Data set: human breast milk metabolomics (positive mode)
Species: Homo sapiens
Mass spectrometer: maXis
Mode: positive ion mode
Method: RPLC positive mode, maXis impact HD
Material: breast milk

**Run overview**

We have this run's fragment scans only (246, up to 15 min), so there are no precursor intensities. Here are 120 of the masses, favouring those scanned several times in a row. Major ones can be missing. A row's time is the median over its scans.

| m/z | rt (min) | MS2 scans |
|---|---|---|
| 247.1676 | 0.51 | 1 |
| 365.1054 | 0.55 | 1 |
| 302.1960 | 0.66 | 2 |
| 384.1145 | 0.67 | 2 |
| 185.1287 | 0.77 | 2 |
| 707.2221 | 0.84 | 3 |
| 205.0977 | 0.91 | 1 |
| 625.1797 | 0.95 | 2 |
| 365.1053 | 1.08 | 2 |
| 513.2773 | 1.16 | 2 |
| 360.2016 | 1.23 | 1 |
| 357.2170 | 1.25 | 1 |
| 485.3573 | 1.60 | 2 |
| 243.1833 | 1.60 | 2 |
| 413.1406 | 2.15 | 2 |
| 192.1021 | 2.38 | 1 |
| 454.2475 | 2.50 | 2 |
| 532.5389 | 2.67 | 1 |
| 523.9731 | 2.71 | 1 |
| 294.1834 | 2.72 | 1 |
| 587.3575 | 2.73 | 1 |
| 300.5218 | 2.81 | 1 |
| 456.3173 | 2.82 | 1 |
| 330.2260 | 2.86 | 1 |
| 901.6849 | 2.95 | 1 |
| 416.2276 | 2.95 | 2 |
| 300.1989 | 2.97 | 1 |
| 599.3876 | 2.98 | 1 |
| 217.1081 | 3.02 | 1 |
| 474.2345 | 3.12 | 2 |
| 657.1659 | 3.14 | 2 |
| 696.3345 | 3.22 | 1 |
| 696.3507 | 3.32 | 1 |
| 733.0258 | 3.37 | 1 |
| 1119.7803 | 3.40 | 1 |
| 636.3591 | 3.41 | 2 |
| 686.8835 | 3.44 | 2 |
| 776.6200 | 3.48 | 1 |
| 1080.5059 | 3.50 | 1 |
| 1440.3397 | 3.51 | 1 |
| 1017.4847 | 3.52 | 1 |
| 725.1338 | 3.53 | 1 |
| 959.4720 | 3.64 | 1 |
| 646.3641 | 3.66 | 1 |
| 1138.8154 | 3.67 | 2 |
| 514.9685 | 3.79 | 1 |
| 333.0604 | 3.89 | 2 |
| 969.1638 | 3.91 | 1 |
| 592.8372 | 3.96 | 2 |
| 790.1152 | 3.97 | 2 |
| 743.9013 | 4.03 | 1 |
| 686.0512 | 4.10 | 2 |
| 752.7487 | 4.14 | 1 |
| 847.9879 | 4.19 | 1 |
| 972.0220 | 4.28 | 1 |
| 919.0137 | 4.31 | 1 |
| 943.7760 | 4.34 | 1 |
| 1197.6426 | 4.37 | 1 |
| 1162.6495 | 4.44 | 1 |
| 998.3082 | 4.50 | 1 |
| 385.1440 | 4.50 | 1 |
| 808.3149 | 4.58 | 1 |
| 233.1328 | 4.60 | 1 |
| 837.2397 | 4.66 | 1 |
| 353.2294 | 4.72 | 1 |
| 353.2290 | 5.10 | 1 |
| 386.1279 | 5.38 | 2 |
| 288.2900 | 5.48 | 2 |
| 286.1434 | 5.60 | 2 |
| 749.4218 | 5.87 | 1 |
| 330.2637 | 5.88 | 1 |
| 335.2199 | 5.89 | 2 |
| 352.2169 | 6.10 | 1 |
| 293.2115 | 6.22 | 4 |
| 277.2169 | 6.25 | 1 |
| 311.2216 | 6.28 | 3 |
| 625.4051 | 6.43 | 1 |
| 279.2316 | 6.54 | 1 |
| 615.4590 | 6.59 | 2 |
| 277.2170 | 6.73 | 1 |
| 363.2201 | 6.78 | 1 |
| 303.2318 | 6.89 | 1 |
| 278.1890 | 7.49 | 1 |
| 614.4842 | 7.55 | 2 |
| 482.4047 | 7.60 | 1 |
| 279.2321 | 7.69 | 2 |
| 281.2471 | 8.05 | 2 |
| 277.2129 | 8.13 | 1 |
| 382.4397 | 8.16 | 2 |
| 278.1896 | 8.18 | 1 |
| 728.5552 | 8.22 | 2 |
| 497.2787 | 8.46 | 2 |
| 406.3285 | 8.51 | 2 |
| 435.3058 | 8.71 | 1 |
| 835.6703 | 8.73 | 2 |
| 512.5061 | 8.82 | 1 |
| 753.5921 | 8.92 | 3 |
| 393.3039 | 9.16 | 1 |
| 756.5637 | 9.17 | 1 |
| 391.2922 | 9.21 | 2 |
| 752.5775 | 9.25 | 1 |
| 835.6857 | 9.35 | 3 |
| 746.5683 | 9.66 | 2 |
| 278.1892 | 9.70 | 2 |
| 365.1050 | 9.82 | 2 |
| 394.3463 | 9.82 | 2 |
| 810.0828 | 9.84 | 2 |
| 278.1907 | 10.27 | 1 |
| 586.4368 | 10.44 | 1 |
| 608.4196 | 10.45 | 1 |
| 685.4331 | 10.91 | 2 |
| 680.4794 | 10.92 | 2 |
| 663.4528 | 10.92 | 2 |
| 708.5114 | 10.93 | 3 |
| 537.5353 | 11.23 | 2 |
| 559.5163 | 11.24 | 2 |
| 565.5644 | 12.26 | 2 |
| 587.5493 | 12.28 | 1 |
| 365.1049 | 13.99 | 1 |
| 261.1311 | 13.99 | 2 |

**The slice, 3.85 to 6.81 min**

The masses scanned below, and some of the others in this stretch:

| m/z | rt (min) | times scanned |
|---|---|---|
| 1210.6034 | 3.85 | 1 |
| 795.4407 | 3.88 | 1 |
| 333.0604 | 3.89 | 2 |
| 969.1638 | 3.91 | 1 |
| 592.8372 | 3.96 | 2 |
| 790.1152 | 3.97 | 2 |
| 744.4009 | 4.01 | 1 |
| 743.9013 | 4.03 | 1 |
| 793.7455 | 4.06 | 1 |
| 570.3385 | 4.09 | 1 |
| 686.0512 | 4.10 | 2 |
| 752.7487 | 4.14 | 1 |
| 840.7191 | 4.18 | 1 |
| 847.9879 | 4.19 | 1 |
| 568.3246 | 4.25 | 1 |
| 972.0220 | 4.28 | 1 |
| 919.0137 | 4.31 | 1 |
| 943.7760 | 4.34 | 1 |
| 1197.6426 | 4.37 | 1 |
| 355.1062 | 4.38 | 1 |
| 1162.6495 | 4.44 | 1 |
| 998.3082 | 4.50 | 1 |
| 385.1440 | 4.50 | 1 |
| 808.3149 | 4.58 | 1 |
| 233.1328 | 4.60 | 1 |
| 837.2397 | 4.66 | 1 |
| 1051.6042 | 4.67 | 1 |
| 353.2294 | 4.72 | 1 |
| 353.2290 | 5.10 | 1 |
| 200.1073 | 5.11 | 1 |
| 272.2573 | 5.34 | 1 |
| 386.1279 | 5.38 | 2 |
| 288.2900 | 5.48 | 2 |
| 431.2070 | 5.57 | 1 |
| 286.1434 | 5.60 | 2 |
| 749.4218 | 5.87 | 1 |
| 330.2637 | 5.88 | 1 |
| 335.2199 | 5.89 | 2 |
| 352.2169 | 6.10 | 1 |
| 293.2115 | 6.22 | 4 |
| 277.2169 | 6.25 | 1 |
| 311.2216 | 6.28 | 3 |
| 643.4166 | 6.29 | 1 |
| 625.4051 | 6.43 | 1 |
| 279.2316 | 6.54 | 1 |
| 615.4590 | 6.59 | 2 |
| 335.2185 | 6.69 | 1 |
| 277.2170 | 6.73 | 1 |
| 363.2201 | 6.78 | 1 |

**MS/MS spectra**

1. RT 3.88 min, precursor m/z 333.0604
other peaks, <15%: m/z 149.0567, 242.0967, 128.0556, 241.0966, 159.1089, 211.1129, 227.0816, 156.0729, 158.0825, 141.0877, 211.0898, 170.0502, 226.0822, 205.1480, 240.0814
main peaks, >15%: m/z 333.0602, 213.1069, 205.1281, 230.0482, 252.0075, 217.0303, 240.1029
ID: Best ion formula, uncertain: C12H14N4NaO4S+. Confidence 0.89. Class: Benzene and substituted derivatives. This ion alone may not settle the call.
Peak assignments:
- m/z 158.0825 C7H12NO3+
- m/z 227.0816 C11H12N2NaO2+
- m/z 240.0814 C10H14N3O2S+ (loss of C2NNaO2)
- m/z 241.0966 C12H14N2NaO2+ (loss of N2O2S)
- m/z 333.0602 C12H14N4NaO4S+ (precursor)

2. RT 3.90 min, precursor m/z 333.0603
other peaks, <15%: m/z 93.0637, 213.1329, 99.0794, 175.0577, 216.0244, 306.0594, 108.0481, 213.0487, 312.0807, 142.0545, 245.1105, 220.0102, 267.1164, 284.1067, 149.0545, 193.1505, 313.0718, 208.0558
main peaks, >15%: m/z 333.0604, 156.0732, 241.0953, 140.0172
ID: Ion formula C12H14N4NaO4S+; adduct and structure open. This ion alone may not settle the call.

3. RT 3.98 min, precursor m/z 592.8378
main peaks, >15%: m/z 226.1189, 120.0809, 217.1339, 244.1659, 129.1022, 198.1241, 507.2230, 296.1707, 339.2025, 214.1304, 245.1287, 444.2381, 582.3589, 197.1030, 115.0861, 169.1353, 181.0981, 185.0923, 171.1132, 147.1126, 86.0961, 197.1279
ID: Fragments with one fitting formula: 169.1353 C9H17N2O+, 115.0861 C5H11N2O+, 86.0961 C5H12N+. Often a marker: 86.0961 (leucine or isoleucine immonium); isomers are possible.

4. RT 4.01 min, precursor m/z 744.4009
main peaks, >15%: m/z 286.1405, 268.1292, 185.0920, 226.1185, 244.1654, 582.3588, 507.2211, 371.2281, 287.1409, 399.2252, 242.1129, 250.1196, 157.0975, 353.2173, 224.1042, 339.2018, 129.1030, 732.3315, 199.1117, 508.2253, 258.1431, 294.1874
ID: Not annotated.

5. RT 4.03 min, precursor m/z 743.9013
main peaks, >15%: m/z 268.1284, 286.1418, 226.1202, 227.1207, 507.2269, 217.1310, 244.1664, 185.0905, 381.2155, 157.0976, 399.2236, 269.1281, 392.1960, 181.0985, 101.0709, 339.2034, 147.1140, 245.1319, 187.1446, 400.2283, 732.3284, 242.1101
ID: Fragments with one fitting formula: 101.0709 C4H9N2O+.

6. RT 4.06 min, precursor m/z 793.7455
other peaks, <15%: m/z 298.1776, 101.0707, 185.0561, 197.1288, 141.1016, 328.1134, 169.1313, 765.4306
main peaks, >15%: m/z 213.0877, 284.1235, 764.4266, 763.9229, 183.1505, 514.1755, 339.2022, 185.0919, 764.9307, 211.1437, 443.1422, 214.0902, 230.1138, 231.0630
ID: Fragments with one fitting formula: 101.0707 C4H9N2O+.

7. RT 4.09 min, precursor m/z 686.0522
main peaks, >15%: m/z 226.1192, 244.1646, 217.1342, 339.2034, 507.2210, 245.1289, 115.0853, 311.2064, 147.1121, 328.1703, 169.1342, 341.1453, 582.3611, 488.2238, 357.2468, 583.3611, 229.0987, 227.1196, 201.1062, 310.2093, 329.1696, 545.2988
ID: Fragments with one fitting formula: 147.1121 C6H15N2O2+, 115.0853 C5H11N2O+.

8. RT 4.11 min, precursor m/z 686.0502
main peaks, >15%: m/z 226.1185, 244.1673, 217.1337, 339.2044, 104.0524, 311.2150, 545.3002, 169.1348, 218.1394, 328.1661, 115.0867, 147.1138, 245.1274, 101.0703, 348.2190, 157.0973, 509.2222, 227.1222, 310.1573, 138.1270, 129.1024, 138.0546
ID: Fragments with one fitting formula: 115.0867 C5H11N2O+, 101.0703 C4H9N2O+.

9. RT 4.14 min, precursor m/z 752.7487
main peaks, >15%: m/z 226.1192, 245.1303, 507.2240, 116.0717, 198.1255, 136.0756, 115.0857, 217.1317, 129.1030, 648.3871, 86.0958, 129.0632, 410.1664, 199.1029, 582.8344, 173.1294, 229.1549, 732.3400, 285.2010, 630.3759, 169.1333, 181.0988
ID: Fragments with one fitting formula: 116.0717 C5H10NO2+, 115.0857 C5H11N2O+, 86.0958 C5H12N+. Often a marker: 86.0958 (leucine or isoleucine immonium); isomers are possible.

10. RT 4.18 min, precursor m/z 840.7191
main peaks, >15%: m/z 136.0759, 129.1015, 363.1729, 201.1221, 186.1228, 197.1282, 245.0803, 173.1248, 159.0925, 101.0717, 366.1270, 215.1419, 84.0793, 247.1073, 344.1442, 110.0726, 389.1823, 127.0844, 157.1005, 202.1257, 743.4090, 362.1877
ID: Fragments with one fitting formula: 101.0717 C4H9N2O+.

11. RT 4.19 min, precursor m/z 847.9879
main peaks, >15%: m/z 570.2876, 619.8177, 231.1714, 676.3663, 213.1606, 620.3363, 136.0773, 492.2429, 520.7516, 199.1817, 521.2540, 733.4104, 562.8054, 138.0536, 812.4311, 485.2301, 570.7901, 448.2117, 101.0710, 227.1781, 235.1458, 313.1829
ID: Fragments with one fitting formula: 101.0710 C4H9N2O+.

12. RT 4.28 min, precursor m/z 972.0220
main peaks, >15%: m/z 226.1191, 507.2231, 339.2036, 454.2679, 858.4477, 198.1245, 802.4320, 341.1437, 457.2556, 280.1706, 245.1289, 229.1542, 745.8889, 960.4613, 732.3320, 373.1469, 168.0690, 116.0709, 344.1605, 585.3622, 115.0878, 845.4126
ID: Fragments with one fitting formula: 116.0709 C5H10NO2+, 115.0878 C5H11N2O+.

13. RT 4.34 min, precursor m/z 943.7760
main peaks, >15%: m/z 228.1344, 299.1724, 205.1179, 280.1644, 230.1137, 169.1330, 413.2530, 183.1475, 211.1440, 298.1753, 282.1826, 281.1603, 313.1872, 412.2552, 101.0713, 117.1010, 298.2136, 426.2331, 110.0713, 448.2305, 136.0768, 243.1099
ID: Fragments with one fitting formula: 117.1010 C5H13N2O+, 101.0713 C4H9N2O+.

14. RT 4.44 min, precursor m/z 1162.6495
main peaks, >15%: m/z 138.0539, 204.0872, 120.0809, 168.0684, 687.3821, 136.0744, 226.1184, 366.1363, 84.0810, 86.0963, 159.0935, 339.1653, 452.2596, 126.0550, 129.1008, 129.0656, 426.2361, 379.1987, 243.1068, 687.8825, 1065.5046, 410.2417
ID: Fragments with one fitting formula: 86.0963 C5H12N+, 84.0810 C5H10N+. Often a marker: 86.0963 (leucine or isoleucine immonium), 84.0810 (lysine or pipecolate immonium); isomers are possible.

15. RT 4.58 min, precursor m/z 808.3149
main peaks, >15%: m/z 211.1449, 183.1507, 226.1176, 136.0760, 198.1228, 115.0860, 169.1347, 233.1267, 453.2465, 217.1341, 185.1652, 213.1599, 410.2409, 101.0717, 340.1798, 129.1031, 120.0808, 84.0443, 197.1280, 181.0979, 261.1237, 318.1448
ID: Fragments with one fitting formula: 115.0860 C5H11N2O+, 101.0717 C4H9N2O+.

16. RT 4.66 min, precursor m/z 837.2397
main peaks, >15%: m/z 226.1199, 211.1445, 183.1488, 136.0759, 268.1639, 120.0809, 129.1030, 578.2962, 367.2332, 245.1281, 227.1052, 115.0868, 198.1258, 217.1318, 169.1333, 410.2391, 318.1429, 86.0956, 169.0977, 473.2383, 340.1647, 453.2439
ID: Fragments with one fitting formula: 115.0868 C5H11N2O+, 86.0956 C5H12N+. Often a marker: 86.0956 (leucine or isoleucine immonium); isomers are possible.

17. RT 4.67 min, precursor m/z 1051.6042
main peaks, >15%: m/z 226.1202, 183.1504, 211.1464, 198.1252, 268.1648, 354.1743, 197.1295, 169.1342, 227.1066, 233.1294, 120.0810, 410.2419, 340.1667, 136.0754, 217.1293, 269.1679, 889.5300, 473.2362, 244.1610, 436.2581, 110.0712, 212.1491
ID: Unknown.

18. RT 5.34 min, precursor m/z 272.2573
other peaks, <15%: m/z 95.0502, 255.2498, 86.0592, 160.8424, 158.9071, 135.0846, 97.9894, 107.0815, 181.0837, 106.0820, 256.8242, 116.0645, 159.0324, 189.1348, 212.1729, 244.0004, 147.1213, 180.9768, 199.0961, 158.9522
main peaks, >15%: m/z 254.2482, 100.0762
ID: Best ion formula, uncertain: C16H34NO2+. Confidence 0.80.
Peak assignments:
- m/z 86.0592 C4H8NO+
- m/z 95.0502 C6H7O+
- m/z 100.0762 C5H10NO+
- m/z 254.2482 C16H32NO+ (loss of H2O)

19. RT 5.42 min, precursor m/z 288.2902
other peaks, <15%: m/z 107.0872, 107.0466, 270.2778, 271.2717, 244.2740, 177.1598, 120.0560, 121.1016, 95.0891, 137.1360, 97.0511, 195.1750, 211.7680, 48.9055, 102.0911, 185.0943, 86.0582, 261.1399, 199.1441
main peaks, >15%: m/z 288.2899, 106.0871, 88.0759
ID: Best ion formula, uncertain: C17H38NO2+. Confidence 0.87.
Peak assignments:
- m/z 88.0759 C4H10NO+
- m/z 102.0911 C5H12NO+
- m/z 106.0871 C4H12NO2+
- m/z 107.0872 C8H11+
- m/z 121.1016 C9H13+
- m/z 270.2778 C17H36NO+ (loss of H2O)
- m/z 288.2899 C17H38NO2+ (precursor)

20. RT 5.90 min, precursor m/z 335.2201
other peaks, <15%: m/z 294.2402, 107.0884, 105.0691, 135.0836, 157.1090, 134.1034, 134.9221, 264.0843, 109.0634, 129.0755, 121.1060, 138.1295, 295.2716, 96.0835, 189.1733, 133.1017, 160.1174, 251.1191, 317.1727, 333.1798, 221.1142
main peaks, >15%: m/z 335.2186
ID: Ion formula C18H32NaO4+; adduct and structure open. This ion alone may not settle the call.

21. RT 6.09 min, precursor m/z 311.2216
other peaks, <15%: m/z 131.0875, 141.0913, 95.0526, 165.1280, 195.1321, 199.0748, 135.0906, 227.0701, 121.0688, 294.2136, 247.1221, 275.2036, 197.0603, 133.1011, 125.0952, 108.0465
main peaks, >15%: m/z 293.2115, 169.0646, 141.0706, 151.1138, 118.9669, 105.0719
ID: Ion formula C18H31O4+; adduct and structure open.

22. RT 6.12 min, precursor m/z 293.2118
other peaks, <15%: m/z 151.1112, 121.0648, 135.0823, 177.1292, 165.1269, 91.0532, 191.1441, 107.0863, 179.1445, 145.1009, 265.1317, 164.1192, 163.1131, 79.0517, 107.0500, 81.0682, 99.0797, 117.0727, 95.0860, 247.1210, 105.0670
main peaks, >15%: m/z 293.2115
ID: Best ion formula, uncertain: C18H29O3+. Confidence 0.89.
Peak assignments:
- m/z 91.0532 C7H7+
- m/z 95.0860 C7H11+
- m/z 99.0797 C6H11O+
- m/z 107.0500 C7H7O+
- m/z 107.0863 C8H11+
- m/z 121.0648 C8H9O+
- m/z 135.0823 C9H11O+
- m/z 145.1009 C11H13+
- m/z 151.1112 C10H15O+
- m/z 163.1131 C11H15O+
- m/z 165.1269 C11H17O+
- m/z 177.1292 C12H17O+
- m/z 179.1445 C12H19O+
- m/z 191.1441 C13H19O+
- m/z 293.2115 C18H29O3+ (precursor)

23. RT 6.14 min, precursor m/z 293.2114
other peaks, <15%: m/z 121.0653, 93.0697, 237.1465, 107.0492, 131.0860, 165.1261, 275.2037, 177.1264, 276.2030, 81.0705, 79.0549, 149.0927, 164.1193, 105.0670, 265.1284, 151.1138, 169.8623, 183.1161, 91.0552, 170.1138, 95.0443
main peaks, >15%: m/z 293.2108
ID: [M+H]+ of C18H28O3; best candidate, uncertain: 8-[3-oxo-2-[(E)-pent-2-enyl]cyclopenten-1-yl]octanoic acid, CCC=CCC1=C(CCCCCCCC(=O)O)CCC1=O.

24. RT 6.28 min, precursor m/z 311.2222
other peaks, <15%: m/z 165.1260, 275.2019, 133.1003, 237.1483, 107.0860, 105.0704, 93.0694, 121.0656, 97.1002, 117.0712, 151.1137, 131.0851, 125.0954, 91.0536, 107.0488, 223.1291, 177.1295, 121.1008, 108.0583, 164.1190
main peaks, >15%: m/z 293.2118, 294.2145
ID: Ion formula C18H31O4+; adduct and structure open. Confidence 0.99.
Peak assignments:
- m/z 93.0694 C7H9+
- m/z 97.1002 C7H13+
- m/z 105.0704 C8H9+
- m/z 107.0860 C8H11+
- m/z 117.0712 C9H9+
- m/z 121.0656 C8H9O+
- m/z 125.0954 C8H13O+
- m/z 131.0851 C10H11+
- m/z 133.1003 C10H13+
- m/z 151.1137 C10H15O+
- m/z 237.1483 C14H21O3+ (loss of C4H10O)
- m/z 275.2019 C18H27O2+ (loss of 2 H2O)
- m/z 293.2118 C18H29O3+ (loss of H2O)

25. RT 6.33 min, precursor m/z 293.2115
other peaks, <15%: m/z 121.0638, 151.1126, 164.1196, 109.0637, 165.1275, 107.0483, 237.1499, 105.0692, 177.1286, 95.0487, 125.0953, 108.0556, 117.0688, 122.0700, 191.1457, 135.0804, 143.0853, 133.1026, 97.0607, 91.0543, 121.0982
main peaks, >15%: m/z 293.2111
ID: Best ion formula, uncertain: C18H29O3+. Confidence 0.80.
Peak assignments:
- m/z 91.0543 C7H7+
- m/z 95.0487 C6H7O+
- m/z 105.0692 C8H9+
- m/z 107.0483 C7H7O+
- m/z 109.0637 C7H9O+
- m/z 117.0688 C9H9+
- m/z 121.0638 C8H9O+
- m/z 125.0953 C8H13O+
- m/z 133.1026 C10H13+
- m/z 135.0804 C9H11O+
- m/z 143.0853 C11H11+
- m/z 151.1126 C10H15O+
- m/z 165.1275 C11H17O+
- m/z 177.1286 C12H17O+
- m/z 237.1499 C14H21O3+ (loss of C4H8)
- m/z 293.2111 C18H29O3+ (precursor)

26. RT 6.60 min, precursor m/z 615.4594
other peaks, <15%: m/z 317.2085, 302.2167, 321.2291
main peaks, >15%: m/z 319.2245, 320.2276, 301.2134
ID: Ion formula C36H64NaO6+; adduct and structure open. Confidence 0.96.
Peak assignments:
- m/z 301.2134 C18H30NaO2+
- m/z 317.2085 C18H30NaO3+

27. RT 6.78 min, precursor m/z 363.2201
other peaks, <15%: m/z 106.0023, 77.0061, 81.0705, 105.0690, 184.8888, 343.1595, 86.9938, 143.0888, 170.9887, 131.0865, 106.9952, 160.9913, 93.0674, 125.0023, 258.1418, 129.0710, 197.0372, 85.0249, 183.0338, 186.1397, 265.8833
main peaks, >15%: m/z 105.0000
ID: Fragments with one fitting formula: 131.0865 C10H11+, 129.0710 C10H9+, 81.0705 C6H9+.

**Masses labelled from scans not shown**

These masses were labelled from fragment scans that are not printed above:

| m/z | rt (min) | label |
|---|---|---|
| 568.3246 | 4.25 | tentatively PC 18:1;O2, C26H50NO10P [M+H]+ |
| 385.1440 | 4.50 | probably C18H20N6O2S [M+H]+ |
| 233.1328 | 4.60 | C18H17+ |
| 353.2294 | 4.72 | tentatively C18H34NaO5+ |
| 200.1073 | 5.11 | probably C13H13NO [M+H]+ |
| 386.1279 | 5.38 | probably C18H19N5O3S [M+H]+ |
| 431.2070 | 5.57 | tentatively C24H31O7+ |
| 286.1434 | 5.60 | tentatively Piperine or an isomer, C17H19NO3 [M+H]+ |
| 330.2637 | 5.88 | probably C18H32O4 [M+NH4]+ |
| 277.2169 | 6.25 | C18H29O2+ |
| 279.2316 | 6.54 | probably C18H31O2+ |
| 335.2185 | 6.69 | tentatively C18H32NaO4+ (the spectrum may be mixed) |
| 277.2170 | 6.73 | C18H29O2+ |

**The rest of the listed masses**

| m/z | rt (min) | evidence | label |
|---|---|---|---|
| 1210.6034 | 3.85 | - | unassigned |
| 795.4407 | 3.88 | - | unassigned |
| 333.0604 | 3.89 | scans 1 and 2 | tentatively C12H14N4NaO4S+ |
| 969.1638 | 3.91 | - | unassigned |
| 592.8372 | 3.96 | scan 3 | unassigned |
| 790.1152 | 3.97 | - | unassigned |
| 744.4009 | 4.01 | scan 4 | unassigned |
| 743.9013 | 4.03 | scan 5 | unassigned |
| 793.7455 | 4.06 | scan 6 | unassigned |
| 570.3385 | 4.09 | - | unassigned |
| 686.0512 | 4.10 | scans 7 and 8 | unassigned |
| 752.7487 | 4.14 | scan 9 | unassigned |
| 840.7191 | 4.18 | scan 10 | unassigned |
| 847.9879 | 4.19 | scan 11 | unassigned |
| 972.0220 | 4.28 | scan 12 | unassigned |
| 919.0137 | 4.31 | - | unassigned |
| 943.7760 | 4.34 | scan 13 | unassigned |
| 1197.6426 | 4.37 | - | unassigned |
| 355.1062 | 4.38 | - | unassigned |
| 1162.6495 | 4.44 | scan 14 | unassigned |
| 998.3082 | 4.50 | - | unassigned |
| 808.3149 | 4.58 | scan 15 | unassigned |
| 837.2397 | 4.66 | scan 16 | unassigned |
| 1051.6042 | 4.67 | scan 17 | unassigned |
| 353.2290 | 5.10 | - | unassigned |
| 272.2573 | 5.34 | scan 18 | tentatively C16H34NO2+ |
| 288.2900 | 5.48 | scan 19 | tentatively C17H38NO2+ |
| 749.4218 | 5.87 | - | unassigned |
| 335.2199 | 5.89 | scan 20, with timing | probably [M+Na]+ of the molecule that gives 330.2637 (C18H32O4) |
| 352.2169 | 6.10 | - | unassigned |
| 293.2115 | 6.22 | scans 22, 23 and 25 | tentatively 8-[3-oxo-2-[(E)-pent-2-enyl]cyclopenten-1-yl]octanoic acid, C18H28O3 [M+H]+ |
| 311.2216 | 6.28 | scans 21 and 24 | probably C18H31O4+ |
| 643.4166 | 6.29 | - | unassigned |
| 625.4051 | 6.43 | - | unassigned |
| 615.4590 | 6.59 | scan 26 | C36H64NaO6+ |
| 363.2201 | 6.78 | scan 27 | unassigned |

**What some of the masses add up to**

- At 5.88 min, 2 masses probably come from one molecule, C18H32O4: 330.2637 [M+NH4]+ and 335.2199 [M+Na]+.